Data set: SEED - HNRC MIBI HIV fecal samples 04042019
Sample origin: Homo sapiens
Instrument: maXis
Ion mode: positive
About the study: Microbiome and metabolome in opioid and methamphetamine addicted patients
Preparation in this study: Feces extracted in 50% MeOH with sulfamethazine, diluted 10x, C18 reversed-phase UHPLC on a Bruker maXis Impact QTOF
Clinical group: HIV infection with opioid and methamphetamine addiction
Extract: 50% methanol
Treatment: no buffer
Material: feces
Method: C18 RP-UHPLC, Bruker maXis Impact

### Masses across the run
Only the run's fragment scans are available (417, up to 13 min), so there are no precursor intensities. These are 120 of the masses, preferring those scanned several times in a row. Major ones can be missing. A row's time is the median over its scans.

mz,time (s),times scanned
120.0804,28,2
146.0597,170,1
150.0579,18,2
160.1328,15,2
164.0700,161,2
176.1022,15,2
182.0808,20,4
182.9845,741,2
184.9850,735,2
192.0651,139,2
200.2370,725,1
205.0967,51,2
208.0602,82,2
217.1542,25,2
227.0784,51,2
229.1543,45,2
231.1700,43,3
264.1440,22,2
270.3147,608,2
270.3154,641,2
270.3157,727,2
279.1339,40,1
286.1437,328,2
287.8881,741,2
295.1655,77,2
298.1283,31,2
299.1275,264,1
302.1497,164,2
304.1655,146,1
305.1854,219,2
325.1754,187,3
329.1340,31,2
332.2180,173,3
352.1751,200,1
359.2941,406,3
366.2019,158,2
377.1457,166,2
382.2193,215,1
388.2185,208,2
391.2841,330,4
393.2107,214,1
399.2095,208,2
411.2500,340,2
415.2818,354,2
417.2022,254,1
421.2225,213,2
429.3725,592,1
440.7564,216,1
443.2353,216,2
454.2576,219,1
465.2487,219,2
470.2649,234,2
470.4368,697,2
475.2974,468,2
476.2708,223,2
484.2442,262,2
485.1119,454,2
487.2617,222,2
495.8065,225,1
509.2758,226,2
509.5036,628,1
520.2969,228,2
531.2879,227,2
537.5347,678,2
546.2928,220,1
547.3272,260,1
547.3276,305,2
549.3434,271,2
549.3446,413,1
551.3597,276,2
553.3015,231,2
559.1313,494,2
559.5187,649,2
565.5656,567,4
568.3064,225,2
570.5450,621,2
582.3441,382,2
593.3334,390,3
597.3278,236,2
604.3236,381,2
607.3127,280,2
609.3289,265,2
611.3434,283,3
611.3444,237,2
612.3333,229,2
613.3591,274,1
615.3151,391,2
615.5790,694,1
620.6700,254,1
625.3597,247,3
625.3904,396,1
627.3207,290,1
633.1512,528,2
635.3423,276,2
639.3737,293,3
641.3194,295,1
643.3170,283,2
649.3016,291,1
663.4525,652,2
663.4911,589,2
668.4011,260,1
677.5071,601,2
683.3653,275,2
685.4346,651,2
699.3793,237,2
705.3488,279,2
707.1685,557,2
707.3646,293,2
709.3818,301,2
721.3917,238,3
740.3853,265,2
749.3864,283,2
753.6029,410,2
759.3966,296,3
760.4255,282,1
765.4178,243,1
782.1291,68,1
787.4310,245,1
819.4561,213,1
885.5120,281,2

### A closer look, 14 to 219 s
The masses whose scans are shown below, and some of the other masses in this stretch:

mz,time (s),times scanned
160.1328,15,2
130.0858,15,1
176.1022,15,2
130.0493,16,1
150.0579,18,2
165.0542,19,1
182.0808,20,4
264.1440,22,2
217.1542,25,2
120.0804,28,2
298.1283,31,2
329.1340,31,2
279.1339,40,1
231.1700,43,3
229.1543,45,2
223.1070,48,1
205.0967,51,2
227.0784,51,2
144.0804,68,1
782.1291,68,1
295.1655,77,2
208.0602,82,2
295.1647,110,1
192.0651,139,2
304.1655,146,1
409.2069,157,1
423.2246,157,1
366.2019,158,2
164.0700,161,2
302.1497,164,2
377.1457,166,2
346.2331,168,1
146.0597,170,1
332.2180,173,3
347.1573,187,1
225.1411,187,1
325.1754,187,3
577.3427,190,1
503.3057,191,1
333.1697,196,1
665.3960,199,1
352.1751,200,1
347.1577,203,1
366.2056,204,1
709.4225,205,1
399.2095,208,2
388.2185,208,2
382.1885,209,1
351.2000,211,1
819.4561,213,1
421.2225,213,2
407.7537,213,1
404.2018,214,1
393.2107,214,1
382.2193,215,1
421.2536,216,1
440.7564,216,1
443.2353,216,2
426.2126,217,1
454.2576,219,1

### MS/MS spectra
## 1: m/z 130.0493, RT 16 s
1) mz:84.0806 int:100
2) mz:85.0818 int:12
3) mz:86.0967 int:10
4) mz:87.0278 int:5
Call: Ion formula probably C5H8NO3+. Much of the strong signal is not assigned to this ion.

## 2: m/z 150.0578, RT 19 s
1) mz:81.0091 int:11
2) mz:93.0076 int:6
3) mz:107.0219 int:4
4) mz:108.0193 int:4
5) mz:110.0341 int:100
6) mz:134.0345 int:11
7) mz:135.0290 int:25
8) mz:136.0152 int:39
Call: Ion formula probably C5H12NO2S+. Much of the strong signal is not assigned to this ion.

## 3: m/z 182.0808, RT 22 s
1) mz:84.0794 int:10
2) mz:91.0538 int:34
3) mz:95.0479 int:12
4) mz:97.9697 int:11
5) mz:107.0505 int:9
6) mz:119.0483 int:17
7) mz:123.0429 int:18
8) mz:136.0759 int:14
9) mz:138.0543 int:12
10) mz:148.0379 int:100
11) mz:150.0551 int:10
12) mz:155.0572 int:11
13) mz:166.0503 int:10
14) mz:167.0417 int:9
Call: Precursor loses CH4O to 150.0551, CH2O2 to 136.0759. Assigned product ions: 148.0379 C8H6NO2+, 123.0429 C7H7O2+, 119.0483 C8H7O+, 91.0538 C7H7+. [M+H]+ of C9H11NO3; best candidate, uncertain: Tyrosine, NC(Cc1ccc(O)cc1)C(=O)O.
Structure candidates for C9H11NO3 [M+H]+, most likely first:
Tyrosine, NC(Cc1ccc(O)cc1)C(=O)O: 0.70
none of these: 0.30

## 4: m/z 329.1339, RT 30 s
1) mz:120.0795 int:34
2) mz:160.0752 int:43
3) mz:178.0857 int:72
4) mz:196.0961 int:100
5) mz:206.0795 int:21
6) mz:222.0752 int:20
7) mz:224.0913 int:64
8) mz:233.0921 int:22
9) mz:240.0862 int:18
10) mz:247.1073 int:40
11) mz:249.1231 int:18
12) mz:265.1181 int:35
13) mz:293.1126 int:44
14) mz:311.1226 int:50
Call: Precursor loses H2O to 311.1226, 2 H2O to 293.1126, CH2O2 + H2O to 265.1181. Fragments: 196.0961 C10H14NO3+, 178.0857 C10H12NO2+. C14H21N2O7+; most likely C14H20N2O7 as [M+H]+. No structure assigned.

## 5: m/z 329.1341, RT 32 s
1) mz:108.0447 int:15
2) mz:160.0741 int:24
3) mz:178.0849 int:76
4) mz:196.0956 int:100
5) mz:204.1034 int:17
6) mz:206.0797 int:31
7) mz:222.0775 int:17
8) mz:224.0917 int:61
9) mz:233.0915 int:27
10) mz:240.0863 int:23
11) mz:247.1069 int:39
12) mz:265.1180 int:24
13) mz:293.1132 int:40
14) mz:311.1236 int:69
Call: Precursor loses H2O to 311.1236, 2 H2O to 293.1132, CH2O2 + H2O to 265.1180. C14H21N2O7+; most likely C14H20N2O7 as [M+H]+. No structure assigned.

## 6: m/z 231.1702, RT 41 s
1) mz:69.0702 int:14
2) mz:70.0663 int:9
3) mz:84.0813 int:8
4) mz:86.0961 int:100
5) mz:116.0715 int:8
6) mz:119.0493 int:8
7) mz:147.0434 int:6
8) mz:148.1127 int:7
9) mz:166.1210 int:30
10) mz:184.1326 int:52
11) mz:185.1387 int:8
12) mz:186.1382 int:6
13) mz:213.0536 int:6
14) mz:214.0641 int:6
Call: C11H23N2O3+; most likely C11H22N2O3 as [M+H]+. No structure assigned. Likely class: Carboxylic acids and derivatives. This scan alone may not settle the call.

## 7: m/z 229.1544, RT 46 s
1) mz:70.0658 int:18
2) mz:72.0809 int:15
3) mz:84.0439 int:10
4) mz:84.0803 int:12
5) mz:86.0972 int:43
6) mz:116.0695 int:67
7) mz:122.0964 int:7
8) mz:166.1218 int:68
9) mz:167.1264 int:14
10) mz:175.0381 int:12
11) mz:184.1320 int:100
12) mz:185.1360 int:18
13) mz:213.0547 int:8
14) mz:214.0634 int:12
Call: Precursor loses CH3NO to 184.1320. Peaks explained: 184.1320 C10H18NO2+, 166.1218 C10H16NO+, 116.0695 C5H10NO2+, 70.0658 C4H8N+. C11H21N2O3+; most likely C11H20N2O3 as [M+H]+. No structure assigned.

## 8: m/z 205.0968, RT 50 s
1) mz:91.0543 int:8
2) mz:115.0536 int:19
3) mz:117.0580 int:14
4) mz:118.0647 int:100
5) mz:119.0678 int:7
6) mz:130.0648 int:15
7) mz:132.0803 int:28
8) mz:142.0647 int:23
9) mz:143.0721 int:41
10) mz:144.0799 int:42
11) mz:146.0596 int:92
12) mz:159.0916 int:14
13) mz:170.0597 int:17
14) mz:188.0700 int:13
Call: Peaks explained: 146.0596 C9H8NO+, 144.0799 C10H10N+, 118.0647 C8H8N+. [M+H]+, C11H12N2O2, NC(Cc1c[nH]c2ccccc12)C(=O)O, Tryptophan [level 2]

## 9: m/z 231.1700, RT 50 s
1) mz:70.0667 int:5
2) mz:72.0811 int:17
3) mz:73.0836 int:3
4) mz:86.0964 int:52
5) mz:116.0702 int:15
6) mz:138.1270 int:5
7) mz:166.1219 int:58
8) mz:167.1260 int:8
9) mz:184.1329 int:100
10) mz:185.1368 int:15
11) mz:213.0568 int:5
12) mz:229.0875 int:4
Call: C11H23N2O3+; most likely C11H22N2O3 as [M+H]+. No structure assigned. Likely class: Carboxylic acids and derivatives. This scan alone may not settle the call.

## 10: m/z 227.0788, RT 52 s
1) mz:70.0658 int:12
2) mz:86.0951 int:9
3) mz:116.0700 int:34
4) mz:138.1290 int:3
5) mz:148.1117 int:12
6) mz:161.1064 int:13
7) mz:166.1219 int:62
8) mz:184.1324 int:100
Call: Elutes with scan 8, and together they fit one molecule, C11H12N2O2, as [M+H]+ there and [M+Na]+ here. That would make the ion C11H12N2NaO2+.

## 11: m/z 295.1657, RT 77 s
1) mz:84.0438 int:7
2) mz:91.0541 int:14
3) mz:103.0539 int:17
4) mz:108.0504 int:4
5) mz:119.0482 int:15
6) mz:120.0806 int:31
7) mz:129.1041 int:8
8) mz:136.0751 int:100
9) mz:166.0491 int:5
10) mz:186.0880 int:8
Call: C15H23N2O4+; most likely C15H22N2O4 as [M+H]+. No structure assigned. Likely class: Carboxylic acids and derivatives.
Structure candidates for C15H22N2O4 [M+H]+, most likely first:
H-Tyr-Ile-OH, CCC(C)C(NC(=O)C(N)Cc1ccc(O)cc1)C(=O)O: 0.14
H-Tyr-Leu-OH, CC(C)CC(NC(=O)C(N)Cc1ccc(O)cc1)C(=O)O: 0.13
none of these: 0.73

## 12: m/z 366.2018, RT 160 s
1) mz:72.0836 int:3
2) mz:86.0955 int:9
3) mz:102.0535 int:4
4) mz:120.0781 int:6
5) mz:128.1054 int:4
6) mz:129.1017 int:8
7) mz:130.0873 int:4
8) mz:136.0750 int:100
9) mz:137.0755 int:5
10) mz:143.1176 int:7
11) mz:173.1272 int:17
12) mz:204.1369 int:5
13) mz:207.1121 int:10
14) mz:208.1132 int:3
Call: Assigned product ions: 207.1121 C11H15N2O2+, 173.1272 C8H17N2O2+, 143.1176 C7H15N2O+, 136.0750 C8H10NO+, 129.1017 C6H13N2O+, 86.0955 C5H12N+. C18H28N3O5+; most likely C18H27N3O5 as [M+H]+. No structure assigned.
Structure candidates for C18H27N3O5 [M+H]+, most likely first:
Ala-Tyr-Leu, CC(C)CC(NC(=O)C(Cc1ccc(O)cc1)NC(=O)C(C)N)C(=O)O: 0.05
Ala-Tyr-Ile, CCC(C)C(NC(=O)C(Cc1ccc(O)cc1)NC(=O)C(C)N)C(=O)O: 0.04
Tyr-Ala-Leu, CC(C)CC(NC(=O)C(C)NC(=O)C(N)Cc1ccc(O)cc1)C(=O)O: 0.04
none of these: 0.87

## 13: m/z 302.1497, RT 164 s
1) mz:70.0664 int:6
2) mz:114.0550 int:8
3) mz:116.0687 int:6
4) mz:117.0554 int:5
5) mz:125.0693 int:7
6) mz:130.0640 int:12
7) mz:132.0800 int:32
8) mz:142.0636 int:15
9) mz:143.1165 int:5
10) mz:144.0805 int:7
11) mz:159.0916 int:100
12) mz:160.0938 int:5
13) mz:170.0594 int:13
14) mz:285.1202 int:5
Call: Assigned product ions: 159.0916 C10H11N2+, 132.0800 C9H10N+. Likely trp-pro, NC(Cc1c[nH]c2ccccc12)C(=O)N1CCCC1C(=O)O or a close isomer (C16H19N3O3, [M+H]+). Likely class: Carboxylic acids and derivatives.

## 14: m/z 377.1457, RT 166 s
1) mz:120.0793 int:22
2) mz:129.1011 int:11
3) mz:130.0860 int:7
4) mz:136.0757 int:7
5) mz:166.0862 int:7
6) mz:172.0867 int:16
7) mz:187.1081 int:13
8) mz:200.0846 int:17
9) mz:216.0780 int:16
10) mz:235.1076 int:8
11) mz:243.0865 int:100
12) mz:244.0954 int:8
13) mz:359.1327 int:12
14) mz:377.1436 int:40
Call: [M+H]+ of C17H20N4O6, probably Riboflavin, Cc1cc2nc3c(=O)[nH]c(=O)nc-3n(CC(O)C(O)C(O)CO)c2cc1C. Likely class: Pteridines and derivatives.
Structure candidates for C17H20N4O6 [M+H]+, most likely first:
Riboflavin, Cc1cc2nc3c(=O)[nH]c(=O)nc-3n(CC(O)C(O)C(O)CO)c2cc1C: 0.90
none of these: 0.10

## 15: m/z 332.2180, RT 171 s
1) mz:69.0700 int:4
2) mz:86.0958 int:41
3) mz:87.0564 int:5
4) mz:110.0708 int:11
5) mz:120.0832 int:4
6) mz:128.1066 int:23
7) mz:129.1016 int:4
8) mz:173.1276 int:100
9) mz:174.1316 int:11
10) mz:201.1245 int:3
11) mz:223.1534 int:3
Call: Peaks explained: 173.1276 C8H17N2O2+, 128.1066 C7H14NO+, 110.0708 C5H8N3+, 86.0958 C5H12N+, 69.0700 C5H9+. C15H30N3O5+; most likely C15H29N3O5 as [M+H]+. No structure assigned. Likely class: Carboxylic acids and derivatives.
Structure candidates for C15H29N3O5 [M+H]+, most likely first:
Ser-Ile-Ile, CCC(C)C(NC(=O)C(NC(=O)C(N)CO)C(C)CC)C(=O)O: 0.16
Ser-Ile-Leu, CCC(C)C(NC(=O)C(N)CO)C(=O)NC(CC(C)C)C(=O)O: 0.10
Ser-Leu-Leu, CC(C)CC(NC(=O)C(CC(C)C)NC(=O)C(N)CO)C(=O)O: 0.04
Ser-Leu-Ile, CCC(C)C(NC(=O)C(CC(C)C)NC(=O)C(N)CO)C(=O)O: 0.04
none of these: 0.66

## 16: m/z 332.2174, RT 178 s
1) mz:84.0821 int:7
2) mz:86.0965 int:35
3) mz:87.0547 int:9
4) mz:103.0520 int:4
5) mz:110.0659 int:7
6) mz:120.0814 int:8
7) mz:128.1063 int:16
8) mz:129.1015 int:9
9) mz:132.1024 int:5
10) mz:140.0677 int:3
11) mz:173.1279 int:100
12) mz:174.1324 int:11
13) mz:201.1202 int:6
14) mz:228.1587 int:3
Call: Fragments: 173.1279 C8H17N2O2+, 86.0965 C5H12N+. C15H30N3O5+; most likely C15H29N3O5 as [M+H]+. No structure assigned. Likely class: Carboxylic acids and derivatives.
Structure candidates for C15H29N3O5 [M+H]+, most likely first:
Ser-Ile-Ile, CCC(C)C(NC(=O)C(NC(=O)C(N)CO)C(C)CC)C(=O)O: 0.16
Ser-Ile-Leu, CCC(C)C(NC(=O)C(N)CO)C(=O)NC(CC(C)C)C(=O)O: 0.10
Ser-Leu-Leu, CC(C)CC(NC(=O)C(CC(C)C)NC(=O)C(N)CO)C(=O)O: 0.04
Ser-Leu-Ile, CCC(C)C(NC(=O)C(CC(C)C)NC(=O)C(N)CO)C(=O)O: 0.04
none of these: 0.66

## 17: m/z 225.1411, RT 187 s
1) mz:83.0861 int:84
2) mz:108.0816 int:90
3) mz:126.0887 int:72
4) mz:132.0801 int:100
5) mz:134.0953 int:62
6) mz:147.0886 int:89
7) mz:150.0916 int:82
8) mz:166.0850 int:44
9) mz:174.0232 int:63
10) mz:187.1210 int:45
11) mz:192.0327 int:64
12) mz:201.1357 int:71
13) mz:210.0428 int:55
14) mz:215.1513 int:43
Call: By mass alone: 134.0953 C9H12N+, 83.0861 C6H11+.

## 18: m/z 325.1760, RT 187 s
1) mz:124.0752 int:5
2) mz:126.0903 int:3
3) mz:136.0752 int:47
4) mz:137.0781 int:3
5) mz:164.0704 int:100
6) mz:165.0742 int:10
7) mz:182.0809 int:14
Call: Ion formula probably C19H26NaO3+. Another ion of the same compound would help confirm this. Much of the strong signal is not assigned to this ion.

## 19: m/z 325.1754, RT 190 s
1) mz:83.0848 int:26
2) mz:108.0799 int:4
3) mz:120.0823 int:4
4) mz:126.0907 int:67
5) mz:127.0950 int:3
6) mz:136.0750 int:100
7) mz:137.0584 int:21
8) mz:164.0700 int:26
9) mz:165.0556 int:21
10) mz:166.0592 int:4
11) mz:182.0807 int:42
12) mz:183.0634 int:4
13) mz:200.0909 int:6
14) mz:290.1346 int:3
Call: Assigned product ions: 136.0750 C8H10NO+, 126.0907 C7H12NO+. Ion formula probably C16H25N2O5+.

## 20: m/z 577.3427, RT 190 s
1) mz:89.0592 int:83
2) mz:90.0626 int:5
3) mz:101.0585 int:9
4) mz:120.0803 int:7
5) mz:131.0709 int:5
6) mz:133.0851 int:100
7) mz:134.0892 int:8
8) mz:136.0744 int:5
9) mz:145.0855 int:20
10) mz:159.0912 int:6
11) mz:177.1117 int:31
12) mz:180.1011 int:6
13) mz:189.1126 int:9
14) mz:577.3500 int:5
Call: Fragment formulas: 177.1117 C8H17O4+, 145.0855 C7H13O3+, 133.0851 C6H13O3+, 89.0592 C4H9O2+. C25H53O14+; most likely C25H52O14 as [M+H]+. No structure assigned.

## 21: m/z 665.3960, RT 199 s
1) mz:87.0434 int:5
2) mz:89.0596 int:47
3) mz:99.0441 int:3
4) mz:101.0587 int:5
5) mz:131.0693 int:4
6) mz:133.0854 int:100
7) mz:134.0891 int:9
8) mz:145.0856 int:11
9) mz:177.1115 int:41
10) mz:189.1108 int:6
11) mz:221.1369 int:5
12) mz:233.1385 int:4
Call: Fragments: 177.1115 C8H17O4+, 145.0856 C7H13O3+, 133.0854 C6H13O3+, 89.0596 C4H9O2+. Ion formula probably C29H61O16+.
Structure candidates for C29H60O16 [M+H]+, most likely first:
OCCOCCOCCOCCOCCOCCOCCOCC(O)COCCOCCOCCOCCOCCOCCO (in silico): 0.05
OCCOCCOCCOCCOCCOCCOCCOCCOCCOCCOCCOCCOCCOCC(O)CO (in silico): 0.03
OCCOCCOCCOCCOCCOCCOCCOCOCCOCCOCCOCCOCCOCCOCCO (in silico): 0.03
none of these: 0.89

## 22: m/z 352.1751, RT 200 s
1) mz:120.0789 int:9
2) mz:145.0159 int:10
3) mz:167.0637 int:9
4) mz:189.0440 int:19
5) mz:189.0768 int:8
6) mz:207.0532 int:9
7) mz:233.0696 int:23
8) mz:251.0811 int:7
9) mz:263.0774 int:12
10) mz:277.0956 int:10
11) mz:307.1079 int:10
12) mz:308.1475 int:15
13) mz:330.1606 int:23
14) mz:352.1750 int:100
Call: Ion formula probably C19H22N5O2+. This scan alone may not settle the call.

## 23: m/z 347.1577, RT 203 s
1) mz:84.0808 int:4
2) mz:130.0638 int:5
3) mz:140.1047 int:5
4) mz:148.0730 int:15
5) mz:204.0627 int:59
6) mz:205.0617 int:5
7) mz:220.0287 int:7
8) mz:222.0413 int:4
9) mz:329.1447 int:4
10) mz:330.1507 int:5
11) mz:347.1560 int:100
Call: Fragment formulas: 329.1447 C16H22N2NaO4+, 204.0627 C9H11NNaO3+, 148.0730 C7H11NNaO+, 140.1047 C6H15NNaO+, 130.0638 C9H8N+, 84.0808 C5H10N+. Ion formula probably C16H24N2NaO5+.

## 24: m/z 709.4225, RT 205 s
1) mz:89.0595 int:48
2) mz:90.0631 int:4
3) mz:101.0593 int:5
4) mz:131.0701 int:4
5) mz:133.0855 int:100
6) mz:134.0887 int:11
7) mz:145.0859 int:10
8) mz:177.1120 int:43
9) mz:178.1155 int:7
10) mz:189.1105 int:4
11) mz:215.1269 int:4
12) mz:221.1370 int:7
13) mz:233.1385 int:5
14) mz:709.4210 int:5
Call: Peaks explained: 221.1370 C10H21O5+, 177.1120 C8H17O4+, 145.0859 C7H13O3+, 133.0855 C6H13O3+, 101.0593 C5H9O2+, 89.0595 C4H9O2+. Ion formula probably C31H65O17+.

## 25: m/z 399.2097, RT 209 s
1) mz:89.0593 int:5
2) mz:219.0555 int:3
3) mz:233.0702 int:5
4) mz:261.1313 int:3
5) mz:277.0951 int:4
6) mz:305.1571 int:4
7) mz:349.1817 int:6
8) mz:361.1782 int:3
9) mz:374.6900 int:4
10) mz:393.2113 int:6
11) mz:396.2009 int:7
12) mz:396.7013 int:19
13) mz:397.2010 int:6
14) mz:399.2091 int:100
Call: By mass alone: 89.0593 C4H9O2+.

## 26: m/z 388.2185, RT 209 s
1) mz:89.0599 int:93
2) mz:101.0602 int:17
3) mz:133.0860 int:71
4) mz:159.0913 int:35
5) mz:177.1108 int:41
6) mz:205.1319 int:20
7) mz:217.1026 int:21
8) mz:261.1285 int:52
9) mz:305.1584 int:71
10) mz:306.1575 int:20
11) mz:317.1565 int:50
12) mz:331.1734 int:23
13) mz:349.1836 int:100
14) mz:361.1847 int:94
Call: Ion formula probably C16H30N5O6+. This spectrum alone may not be enough to confirm it.

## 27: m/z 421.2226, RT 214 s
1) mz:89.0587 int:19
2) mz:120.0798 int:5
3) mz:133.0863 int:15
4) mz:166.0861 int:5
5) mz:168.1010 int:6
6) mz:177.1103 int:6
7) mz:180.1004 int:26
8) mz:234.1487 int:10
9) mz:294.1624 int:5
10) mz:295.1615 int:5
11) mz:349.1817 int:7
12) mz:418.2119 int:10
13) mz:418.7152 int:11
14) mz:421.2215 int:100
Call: By mass alone: 133.0863 C6H13O3+, 120.0798 C8H10N+, 89.0587 C4H9O2+.

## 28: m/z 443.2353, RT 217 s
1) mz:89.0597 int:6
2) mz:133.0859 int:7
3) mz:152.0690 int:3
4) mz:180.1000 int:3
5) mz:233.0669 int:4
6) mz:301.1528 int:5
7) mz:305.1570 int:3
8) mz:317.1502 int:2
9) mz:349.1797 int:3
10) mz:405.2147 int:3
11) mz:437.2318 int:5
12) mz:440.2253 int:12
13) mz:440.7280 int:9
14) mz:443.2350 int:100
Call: By mass alone: 133.0859 C6H13O3+, 89.0597 C4H9O2+.

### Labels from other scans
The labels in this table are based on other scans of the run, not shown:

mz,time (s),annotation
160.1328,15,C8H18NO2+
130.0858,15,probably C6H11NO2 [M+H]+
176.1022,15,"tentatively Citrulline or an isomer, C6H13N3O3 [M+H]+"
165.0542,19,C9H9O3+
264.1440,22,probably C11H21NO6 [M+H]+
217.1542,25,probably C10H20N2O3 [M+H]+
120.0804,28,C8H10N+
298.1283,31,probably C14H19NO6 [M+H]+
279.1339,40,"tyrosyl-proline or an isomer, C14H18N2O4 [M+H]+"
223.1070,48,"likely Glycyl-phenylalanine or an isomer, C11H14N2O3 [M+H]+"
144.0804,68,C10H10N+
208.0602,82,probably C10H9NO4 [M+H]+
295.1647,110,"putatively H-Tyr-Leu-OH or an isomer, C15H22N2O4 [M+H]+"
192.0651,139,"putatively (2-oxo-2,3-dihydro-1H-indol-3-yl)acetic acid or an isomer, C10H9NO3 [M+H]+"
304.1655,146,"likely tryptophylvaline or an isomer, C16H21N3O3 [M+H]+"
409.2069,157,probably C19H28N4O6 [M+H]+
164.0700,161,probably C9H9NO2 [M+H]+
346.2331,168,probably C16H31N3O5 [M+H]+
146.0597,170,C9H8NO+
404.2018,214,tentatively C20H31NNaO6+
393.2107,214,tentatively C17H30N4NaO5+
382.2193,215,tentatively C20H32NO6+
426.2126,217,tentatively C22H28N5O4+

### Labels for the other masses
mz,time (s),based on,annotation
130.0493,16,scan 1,tentatively C5H8NO3+ (the spectrum may be mixed)
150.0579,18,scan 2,tentatively C5H12NO2S+ (the spectrum may be mixed)
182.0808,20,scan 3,"tentatively Tyrosine, C9H11NO3 [M+H]+"
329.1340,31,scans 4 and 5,probably C14H20N2O7 [M+H]+
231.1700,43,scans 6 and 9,probably C11H22N2O3 [M+H]+
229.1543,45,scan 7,probably C11H20N2O3 [M+H]+
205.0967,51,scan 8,"putatively Tryptophan, C11H12N2O2 [M+H]+"
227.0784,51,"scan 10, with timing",probably [M+Na]+ of the molecule that gives 205.0967 (putatively Tryptophan)
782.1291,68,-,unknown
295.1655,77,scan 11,probably C15H22N2O4 [M+H]+
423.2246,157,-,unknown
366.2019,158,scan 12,probably C18H27N3O5 [M+H]+
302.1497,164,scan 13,"likely trp-pro or an isomer, C16H19N3O3 [M+H]+"
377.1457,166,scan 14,"likely Riboflavin, C17H20N4O6 [M+H]+"
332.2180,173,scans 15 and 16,probably C15H29N3O5 [M+H]+
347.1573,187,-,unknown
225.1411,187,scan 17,unknown
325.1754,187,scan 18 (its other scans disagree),tentatively C19H26NaO3+ (the spectrum may be mixed)
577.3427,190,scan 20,probably C25H52O14 [M+H]+
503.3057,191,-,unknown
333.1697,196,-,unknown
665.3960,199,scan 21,tentatively C29H61O16+
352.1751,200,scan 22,tentatively C19H22N5O2+
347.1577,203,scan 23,tentatively C16H24N2NaO5+
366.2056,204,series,"likely a PEG-type polymer or detergent, one of a series 44.026 Da apart in neutral mass"
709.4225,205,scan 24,tentatively C31H65O17+
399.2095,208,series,"likely a PEG-type polymer or detergent, one of a series 44.026 Da apart in neutral mass"
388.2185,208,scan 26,tentatively C16H30N5O6+
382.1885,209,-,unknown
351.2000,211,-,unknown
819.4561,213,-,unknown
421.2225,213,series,"likely a PEG-type polymer or detergent, one of a series 44.026 Da apart in neutral mass"
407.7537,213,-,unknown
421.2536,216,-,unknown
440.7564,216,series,"likely a PEG-type polymer or detergent, one of a series 44.026 Da apart in neutral mass"
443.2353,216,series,"likely a PEG-type polymer or detergent, one of a series 44.026 Da apart in neutral mass"
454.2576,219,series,"likely a PEG-type polymer or detergent, one of a series 44.026 Da apart in neutral mass"

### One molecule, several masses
- At 51 s, 2 masses probably come from one molecule, putatively Tryptophan (C11H12N2O2): 205.0967 [M+H]+ and 227.0784 [M+Na]+.